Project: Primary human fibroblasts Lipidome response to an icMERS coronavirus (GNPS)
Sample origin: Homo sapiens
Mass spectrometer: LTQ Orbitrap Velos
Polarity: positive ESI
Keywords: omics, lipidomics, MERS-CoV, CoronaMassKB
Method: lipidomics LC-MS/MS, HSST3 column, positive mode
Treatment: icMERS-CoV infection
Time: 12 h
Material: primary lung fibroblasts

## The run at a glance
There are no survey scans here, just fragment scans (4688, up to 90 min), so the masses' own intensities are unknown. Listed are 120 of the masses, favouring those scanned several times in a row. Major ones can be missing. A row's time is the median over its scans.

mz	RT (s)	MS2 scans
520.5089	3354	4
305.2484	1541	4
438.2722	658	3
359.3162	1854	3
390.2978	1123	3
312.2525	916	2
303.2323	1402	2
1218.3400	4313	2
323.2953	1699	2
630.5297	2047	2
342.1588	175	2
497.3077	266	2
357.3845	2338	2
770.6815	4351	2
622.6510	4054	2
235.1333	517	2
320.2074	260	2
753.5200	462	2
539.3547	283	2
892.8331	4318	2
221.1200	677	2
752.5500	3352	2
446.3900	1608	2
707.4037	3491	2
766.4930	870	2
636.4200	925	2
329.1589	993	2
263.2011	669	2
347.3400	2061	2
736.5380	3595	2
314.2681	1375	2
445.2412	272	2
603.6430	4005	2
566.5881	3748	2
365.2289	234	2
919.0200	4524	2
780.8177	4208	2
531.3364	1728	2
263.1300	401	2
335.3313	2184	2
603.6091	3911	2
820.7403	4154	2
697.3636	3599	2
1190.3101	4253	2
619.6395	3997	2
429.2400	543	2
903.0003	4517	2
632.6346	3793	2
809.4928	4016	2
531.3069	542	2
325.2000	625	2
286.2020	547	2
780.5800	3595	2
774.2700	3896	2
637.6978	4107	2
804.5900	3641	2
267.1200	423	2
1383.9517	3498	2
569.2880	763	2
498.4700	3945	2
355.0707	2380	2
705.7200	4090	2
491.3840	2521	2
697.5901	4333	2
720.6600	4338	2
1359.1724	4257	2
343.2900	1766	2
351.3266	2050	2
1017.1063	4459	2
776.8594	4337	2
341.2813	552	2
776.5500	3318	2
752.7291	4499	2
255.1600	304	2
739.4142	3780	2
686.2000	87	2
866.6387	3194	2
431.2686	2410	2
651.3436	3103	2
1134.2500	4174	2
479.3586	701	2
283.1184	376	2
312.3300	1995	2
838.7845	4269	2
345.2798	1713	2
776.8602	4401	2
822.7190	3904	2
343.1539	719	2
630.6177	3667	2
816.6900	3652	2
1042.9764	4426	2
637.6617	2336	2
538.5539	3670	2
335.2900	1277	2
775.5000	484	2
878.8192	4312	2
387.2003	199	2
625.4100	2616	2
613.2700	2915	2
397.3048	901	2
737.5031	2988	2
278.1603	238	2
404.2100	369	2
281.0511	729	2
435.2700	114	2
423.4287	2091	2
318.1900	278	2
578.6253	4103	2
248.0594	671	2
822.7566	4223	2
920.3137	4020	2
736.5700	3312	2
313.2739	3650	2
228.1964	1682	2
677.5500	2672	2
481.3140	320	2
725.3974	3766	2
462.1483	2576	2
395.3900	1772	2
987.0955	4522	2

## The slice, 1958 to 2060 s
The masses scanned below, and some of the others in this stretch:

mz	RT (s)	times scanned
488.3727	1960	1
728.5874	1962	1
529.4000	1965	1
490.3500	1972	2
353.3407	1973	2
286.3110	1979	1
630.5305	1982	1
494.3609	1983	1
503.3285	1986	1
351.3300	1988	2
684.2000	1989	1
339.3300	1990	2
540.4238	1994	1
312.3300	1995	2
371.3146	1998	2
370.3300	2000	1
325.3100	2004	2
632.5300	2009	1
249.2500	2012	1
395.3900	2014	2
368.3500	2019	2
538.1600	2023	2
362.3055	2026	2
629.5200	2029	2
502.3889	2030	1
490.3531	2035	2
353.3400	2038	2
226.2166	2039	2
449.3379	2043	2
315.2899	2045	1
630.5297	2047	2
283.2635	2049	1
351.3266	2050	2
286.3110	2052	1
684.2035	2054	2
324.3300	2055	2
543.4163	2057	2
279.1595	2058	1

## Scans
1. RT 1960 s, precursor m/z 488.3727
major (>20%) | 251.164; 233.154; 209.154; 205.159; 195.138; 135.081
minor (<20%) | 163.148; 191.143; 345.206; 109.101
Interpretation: Ion C30H50NO4+, likely [M+NH4]+ of C30H46O4; structure open.
Fragment ions: m/z 345.206 C21H29O4+; m/z 251.164 C15H23O3+; m/z 233.154 C15H21O2+; m/z 209.154 C13H21O2+; m/z 205.159 C14H21O+; m/z 195.138 C12H19O2+; m/z 191.143 C13H19O+; m/z 163.148 C12H19+; m/z 135.081 C9H11O+; m/z 109.101 C8H13+

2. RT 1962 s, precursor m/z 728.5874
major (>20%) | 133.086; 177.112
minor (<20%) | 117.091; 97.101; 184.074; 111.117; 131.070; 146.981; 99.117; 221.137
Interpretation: Tentatively CCCCCCCCCCCCCCCCCCOCCOCCOCCOCCOCCOCCOCCOCCOCCOCCO or a related isomer (C38H78O11, [M+NH4]+). Likely class: Organooxygen compounds. A better scan would help confirm this.
Fragment ions: m/z 131.070 C6H11O3+; m/z 117.091 C6H13O2+; m/z 111.117 C8H15+; m/z 97.101 C7H13+

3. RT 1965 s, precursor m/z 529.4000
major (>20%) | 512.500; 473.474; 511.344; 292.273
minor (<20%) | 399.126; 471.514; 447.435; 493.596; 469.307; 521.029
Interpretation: Best ion formula, uncertain: C32H53N2O4+. A better scan would help confirm this. Some main peaks are unassigned, so the spectrum may be mixed.

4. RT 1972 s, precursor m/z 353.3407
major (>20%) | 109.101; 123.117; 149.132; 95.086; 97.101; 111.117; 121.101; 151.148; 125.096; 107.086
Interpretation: Ion C23H45O2+, likely [M+H]+ of C23H44O2; structure open.
Fragment ions: m/z 151.148 C11H19+; m/z 149.132 C11H17+; m/z 125.096 C8H13O+; m/z 123.117 C9H15+; m/z 121.101 C9H13+; m/z 111.117 C8H15+; m/z 109.101 C8H13+; m/z 107.086 C8H11+; m/z 97.101 C7H13+; m/z 95.086 C7H11+

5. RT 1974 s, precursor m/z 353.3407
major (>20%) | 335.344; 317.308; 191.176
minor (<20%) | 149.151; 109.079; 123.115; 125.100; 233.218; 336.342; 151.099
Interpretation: Ion formula C23H45O2+; adduct and structure open. A better scan would help confirm this. Some main peaks are unassigned, so the spectrum may be mixed.

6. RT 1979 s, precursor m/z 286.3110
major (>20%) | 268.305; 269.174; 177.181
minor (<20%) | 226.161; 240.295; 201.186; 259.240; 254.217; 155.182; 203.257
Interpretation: Best ion formula, uncertain: C18H40NO+. A better scan would help confirm this.

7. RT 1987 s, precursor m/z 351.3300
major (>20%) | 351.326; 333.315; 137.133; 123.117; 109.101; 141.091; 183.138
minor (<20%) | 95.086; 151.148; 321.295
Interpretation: Best ion formula, uncertain: C23H43O2+.
Fragment ions: m/z 351.326 C23H43O2+ (precursor); m/z 333.315 C23H41O+ (H2O lost); m/z 183.138 C11H19O2+; m/z 151.148 C11H19+; m/z 141.091 C8H13O2+; m/z 137.133 C10H17+; m/z 123.117 C9H15+; m/z 109.101 C8H13+; m/z 95.086 C7H11+

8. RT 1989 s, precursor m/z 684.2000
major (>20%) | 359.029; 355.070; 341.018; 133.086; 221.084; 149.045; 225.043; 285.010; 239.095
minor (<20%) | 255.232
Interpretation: Likely siloxane background ion.

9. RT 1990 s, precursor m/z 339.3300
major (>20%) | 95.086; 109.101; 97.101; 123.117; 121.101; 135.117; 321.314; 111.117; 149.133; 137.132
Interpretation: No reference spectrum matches. No confident formula. Fragments with one fitting formula: 111.117 C8H15+, 109.101 C8H13+, 97.101 C7H13+, 95.086 C7H11+.

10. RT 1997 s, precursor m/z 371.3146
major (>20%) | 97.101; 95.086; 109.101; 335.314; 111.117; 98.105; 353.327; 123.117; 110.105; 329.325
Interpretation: Ion C22H43O4+, likely [M+H]+ of C22H42O4; structure open. Likely class: Fatty Acyls. A better scan would help confirm this.
Fragment ions: m/z 123.117 C9H15+; m/z 111.117 C8H15+; m/z 109.101 C8H13+; m/z 97.101 C7H13+; m/z 95.086 C7H11+
Candidates for C22H42O4 [M+H]+, with the chance of each: Di(2-ethylhexyl) adipate, CCCCC(CC)COC(=O)CCCCC(=O)OCC(CC)CCCC 0.13; 6-hexadecoxy-6-oxohexanoic acid, CCCCCCCCCCCCCCCCOC(=O)CCCCC(=O)O 0.09; 6-(2-hexyldecoxy)-6-oxohexanoic acid, CCCCCCCCC(CCCCCC)COC(=O)CCCCC(=O)O 0.04; Dioctyl adipate, CCCCCCCCOC(=O)CCCCC(=O)OCCCCCCCC 0.03; not listed 0.71

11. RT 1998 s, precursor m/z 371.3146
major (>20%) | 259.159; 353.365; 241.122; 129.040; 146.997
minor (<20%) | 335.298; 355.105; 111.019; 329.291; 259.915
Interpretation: Ion formula C22H43O4+; adduct and structure open. A better scan would help confirm this. Some main peaks are unassigned, so the spectrum may be mixed.

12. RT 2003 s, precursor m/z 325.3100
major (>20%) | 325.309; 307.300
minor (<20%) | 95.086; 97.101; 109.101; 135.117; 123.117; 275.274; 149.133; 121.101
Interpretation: Ion C21H41O2+, likely [M+H]+ of C21H40O2; structure open. Likely class: Fatty Acyls.
Fragment ions: m/z 325.309 C21H41O2+ (precursor); m/z 307.300 C21H39O+ (H2O lost); m/z 275.274 C20H35+; m/z 149.133 C11H17+; m/z 135.117 C10H15+; m/z 123.117 C9H15+; m/z 121.101 C9H13+; m/z 109.101 C8H13+; m/z 97.101 C7H13+; m/z 95.086 C7H11+

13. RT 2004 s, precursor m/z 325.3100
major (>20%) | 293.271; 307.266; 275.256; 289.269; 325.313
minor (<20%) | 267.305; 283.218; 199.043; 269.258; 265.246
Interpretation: Ion formula C21H41O2+; adduct and structure open. A better scan would help confirm this. Some main peaks are unassigned, so the spectrum may be mixed.

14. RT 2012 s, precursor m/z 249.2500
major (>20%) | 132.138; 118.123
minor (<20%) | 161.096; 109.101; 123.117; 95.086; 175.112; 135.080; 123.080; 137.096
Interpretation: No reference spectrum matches. No confident formula.

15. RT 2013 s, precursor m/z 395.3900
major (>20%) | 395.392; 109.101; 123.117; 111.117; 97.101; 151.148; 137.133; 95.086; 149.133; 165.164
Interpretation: Ion C26H51O2+, likely [M+H]+ of C26H50O2; structure open.
Fragment ions: m/z 395.392 C26H51O2+ (precursor); m/z 165.164 C12H21+; m/z 151.148 C11H19+; m/z 149.133 C11H17+; m/z 137.133 C10H17+; m/z 123.117 C9H15+; m/z 111.117 C8H15+; m/z 109.101 C8H13+; m/z 97.101 C7H13+; m/z 95.086 C7H11+

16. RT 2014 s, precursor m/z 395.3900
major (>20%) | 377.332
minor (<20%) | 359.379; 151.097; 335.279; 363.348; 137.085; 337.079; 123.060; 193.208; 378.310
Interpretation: Ion formula C26H51O2+; adduct and structure open. A better scan would help confirm this. Some main peaks are unassigned, so the spectrum may be mixed.

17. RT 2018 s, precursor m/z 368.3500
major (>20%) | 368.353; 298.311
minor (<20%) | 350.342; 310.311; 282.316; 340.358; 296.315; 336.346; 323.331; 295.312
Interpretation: Best ion formula, uncertain: C23H46NO2+. A better scan would help confirm this.
Fragment ions: m/z 368.353 C23H46NO2+ (precursor); m/z 350.342 C23H44NO+ (H2O lost); m/z 340.358 C22H46NO+ (CO lost); m/z 323.331 C22H43O+ (CH3NO lost); m/z 310.311 C20H40NO+ (C3H6O lost); m/z 298.311 C19H40NO+ (C4H6O lost); m/z 282.316 C19H40N+ (C4H6O2 lost)

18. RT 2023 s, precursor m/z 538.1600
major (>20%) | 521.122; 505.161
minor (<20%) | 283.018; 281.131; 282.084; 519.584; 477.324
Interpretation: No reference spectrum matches. Ranked ion formulas (unconfirmed): C24H28NO13+ 0.16.

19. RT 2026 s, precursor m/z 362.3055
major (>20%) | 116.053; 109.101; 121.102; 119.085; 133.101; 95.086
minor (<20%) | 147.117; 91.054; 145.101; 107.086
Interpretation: Ion formula C23H40NO2+; adduct and structure open.
Fragment ions: m/z 147.117 C11H15+; m/z 145.101 C11H13+; m/z 133.101 C10H13+; m/z 121.102 C9H13+; m/z 119.085 C9H11+; m/z 109.101 C8H13+; m/z 107.086 C8H11+; m/z 95.086 C7H11+; m/z 91.054 C7H7+

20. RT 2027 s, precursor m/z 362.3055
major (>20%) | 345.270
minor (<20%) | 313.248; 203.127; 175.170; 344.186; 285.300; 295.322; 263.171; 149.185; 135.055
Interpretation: Best ion formula, uncertain: C23H40NO2+. Some main peaks are unassigned, so the spectrum may be mixed.

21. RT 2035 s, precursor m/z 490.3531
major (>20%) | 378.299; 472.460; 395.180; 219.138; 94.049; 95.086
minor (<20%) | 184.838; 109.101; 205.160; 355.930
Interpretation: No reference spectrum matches. Ranked ion formulas (unconfirmed): C29H48NO5+ 0.29. Fragments with one fitting formula: 95.086 C7H11+.

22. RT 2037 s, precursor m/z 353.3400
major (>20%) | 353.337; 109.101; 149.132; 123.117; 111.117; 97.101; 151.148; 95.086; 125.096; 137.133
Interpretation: Ion C23H45O2+, likely [M+H]+ of C23H44O2; structure open.
Fragment ions: m/z 151.148 C11H19+; m/z 149.132 C11H17+; m/z 137.133 C10H17+; m/z 125.096 C8H13O+; m/z 123.117 C9H15+; m/z 111.117 C8H15+; m/z 109.101 C8H13+; m/z 97.101 C7H13+; m/z 95.086 C7H11+

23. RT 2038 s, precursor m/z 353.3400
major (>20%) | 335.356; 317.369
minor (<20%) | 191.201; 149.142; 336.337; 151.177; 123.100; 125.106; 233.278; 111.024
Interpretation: Ion formula C23H45O2+; adduct and structure open. A better scan would help confirm this. Some main peaks are unassigned, so the spectrum may be mixed.

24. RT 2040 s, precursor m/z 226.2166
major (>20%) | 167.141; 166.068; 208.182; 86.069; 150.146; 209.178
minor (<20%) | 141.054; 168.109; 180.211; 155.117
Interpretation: Best ion formula, uncertain: C14H28NO+. A better scan would help confirm this. Some main peaks are unassigned, so the spectrum may be mixed.

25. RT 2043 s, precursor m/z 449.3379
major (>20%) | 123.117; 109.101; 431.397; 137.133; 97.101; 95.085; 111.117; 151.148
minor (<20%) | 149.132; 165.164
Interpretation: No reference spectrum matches. No confident formula. Fragments with one fitting formula: 111.117 C8H15+, 109.101 C8H13+, 97.101 C7H13+.

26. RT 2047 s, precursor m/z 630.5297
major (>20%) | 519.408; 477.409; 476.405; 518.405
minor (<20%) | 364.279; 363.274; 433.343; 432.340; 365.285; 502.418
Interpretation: Likely inorganic or metal-containing ion. A better scan would help confirm this.

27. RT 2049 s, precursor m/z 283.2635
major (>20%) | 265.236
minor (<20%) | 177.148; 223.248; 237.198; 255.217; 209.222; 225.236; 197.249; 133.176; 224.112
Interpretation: Best ion formula, uncertain: C18H35O2+. A better scan would help confirm this.

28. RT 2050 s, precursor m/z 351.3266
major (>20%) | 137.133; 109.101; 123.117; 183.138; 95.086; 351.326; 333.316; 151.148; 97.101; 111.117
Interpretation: Ion formula C23H43O2+; adduct and structure open.
Fragment ions: m/z 351.326 C23H43O2+ (precursor); m/z 333.316 C23H41O+ (H2O lost); m/z 183.138 C11H19O2+; m/z 151.148 C11H19+; m/z 137.133 C10H17+; m/z 123.117 C9H15+; m/z 111.117 C8H15+; m/z 109.101 C8H13+; m/z 97.101 C7H13+; m/z 95.086 C7H11+

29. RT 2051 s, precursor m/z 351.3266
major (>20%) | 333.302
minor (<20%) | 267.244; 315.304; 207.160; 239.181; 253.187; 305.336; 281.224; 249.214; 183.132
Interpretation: Ion formula C23H43O2+; adduct and structure open. A better scan would help confirm this. Some main peaks are unassigned, so the spectrum may be mixed.

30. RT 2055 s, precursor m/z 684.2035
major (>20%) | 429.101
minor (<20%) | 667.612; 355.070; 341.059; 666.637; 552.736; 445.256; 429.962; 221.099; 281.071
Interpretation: Likely siloxane background ion. A better scan would help confirm this.

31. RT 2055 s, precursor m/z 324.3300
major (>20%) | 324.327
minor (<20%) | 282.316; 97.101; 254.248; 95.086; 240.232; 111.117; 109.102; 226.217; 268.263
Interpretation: Ion C21H42NO+, likely [M+H]+ of C21H41NO; structure open.
Fragment ions: m/z 324.327 C21H42NO+ (precursor); m/z 282.316 C19H40N+ (C2H2O lost); m/z 268.263 C17H34NO+ (C4H8 lost); m/z 254.248 C16H32NO+ (C5H10 lost); m/z 240.232 C15H30NO+ (C6H12 lost); m/z 226.217 C14H28NO+ (C7H14 lost); m/z 111.117 C8H15+; m/z 109.102 C8H13+; m/z 97.101 C7H13+; m/z 95.086 C7H11+

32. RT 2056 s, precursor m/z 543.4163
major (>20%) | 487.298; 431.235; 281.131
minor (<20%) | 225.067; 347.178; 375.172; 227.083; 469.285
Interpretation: Best ion formula, uncertain: C33H55N2O4+. A better scan would help confirm this. Some main peaks are unassigned, so the spectrum may be mixed.

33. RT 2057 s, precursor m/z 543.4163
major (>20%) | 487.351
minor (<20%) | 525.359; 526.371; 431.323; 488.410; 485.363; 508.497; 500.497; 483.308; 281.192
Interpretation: Best ion formula, uncertain: C33H55N2O4+. A better scan would help confirm this.
Fragment ions: m/z 488.410 C31H54NO3+ (C2HNO lost); m/z 487.351 C29H47N2O4+ (C4H8 lost); m/z 485.363 C31H49O4+ (C2H6N2 lost)

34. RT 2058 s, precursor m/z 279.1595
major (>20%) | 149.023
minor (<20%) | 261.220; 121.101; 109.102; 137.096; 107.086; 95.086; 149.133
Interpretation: Tentatively Dibutyl phthalate, CCCCOC(=O)c1ccccc1C(=O)OCCCC or a related isomer (C16H22O4, [M+H]+). Likely class: Benzene and substituted derivatives.
Fragment ions: m/z 149.023 C8H5O3+

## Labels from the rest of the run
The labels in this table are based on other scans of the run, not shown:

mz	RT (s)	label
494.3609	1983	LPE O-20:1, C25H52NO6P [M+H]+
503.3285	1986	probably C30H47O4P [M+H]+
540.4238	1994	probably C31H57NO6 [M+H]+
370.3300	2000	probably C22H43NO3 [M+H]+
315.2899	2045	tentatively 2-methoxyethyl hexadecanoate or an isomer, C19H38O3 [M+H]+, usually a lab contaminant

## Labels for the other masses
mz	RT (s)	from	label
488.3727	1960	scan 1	probably C30H46O4 [M+NH4]+
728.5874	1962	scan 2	tentatively CCCCCCCCCCCCCCCCCCOCCOCCOCCOCCOCCOCCOCCOCCOCCOCCO or an isomer, C38H78O11 [M+NH4]+, usually a lab contaminant
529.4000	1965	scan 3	tentatively C32H53N2O4+ (the spectrum may be mixed)
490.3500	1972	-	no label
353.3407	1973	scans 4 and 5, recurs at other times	probably C23H44O2 [M+H]+ (perhaps background, or a peak's tail)
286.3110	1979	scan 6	tentatively C18H40NO+
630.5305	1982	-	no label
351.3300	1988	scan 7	tentatively C23H43O2+
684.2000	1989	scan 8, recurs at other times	probably a siloxane background ion (perhaps background, or a peak's tail)
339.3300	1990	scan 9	no label
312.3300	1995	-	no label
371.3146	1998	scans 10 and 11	probably C22H42O4 [M+H]+
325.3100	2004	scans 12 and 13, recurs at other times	probably C21H40O2 [M+H]+ (perhaps background, or a peak's tail)
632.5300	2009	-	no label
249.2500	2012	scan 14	no label
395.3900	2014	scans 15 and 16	probably C26H50O2 [M+H]+
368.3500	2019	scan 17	tentatively C23H46NO2+
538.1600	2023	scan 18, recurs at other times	no label (perhaps background, or a peak's tail)
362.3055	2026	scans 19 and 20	C23H40NO2+
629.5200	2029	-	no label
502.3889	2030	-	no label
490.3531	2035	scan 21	no label
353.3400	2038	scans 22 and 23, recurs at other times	probably C23H44O2 [M+H]+ (perhaps background, or a peak's tail)
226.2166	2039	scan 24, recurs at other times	tentatively C14H28NO+ (the spectrum may be mixed) (perhaps background, or a peak's tail)
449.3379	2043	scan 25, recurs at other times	no label (perhaps background, or a peak's tail)
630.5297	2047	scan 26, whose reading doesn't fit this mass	no label
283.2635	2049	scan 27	tentatively C18H35O2+
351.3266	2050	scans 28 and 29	C23H43O2+
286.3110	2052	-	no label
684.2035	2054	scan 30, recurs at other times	probably a siloxane background ion (perhaps background, or a peak's tail)
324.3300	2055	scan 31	probably C21H41NO [M+H]+
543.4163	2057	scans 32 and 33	tentatively C33H55N2O4+ (the spectrum may be mixed)
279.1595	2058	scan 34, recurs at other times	tentatively Dibutyl phthalate or an isomer, C16H22O4 [M+H]+, usually a lab contaminant (perhaps background, or a peak's tail)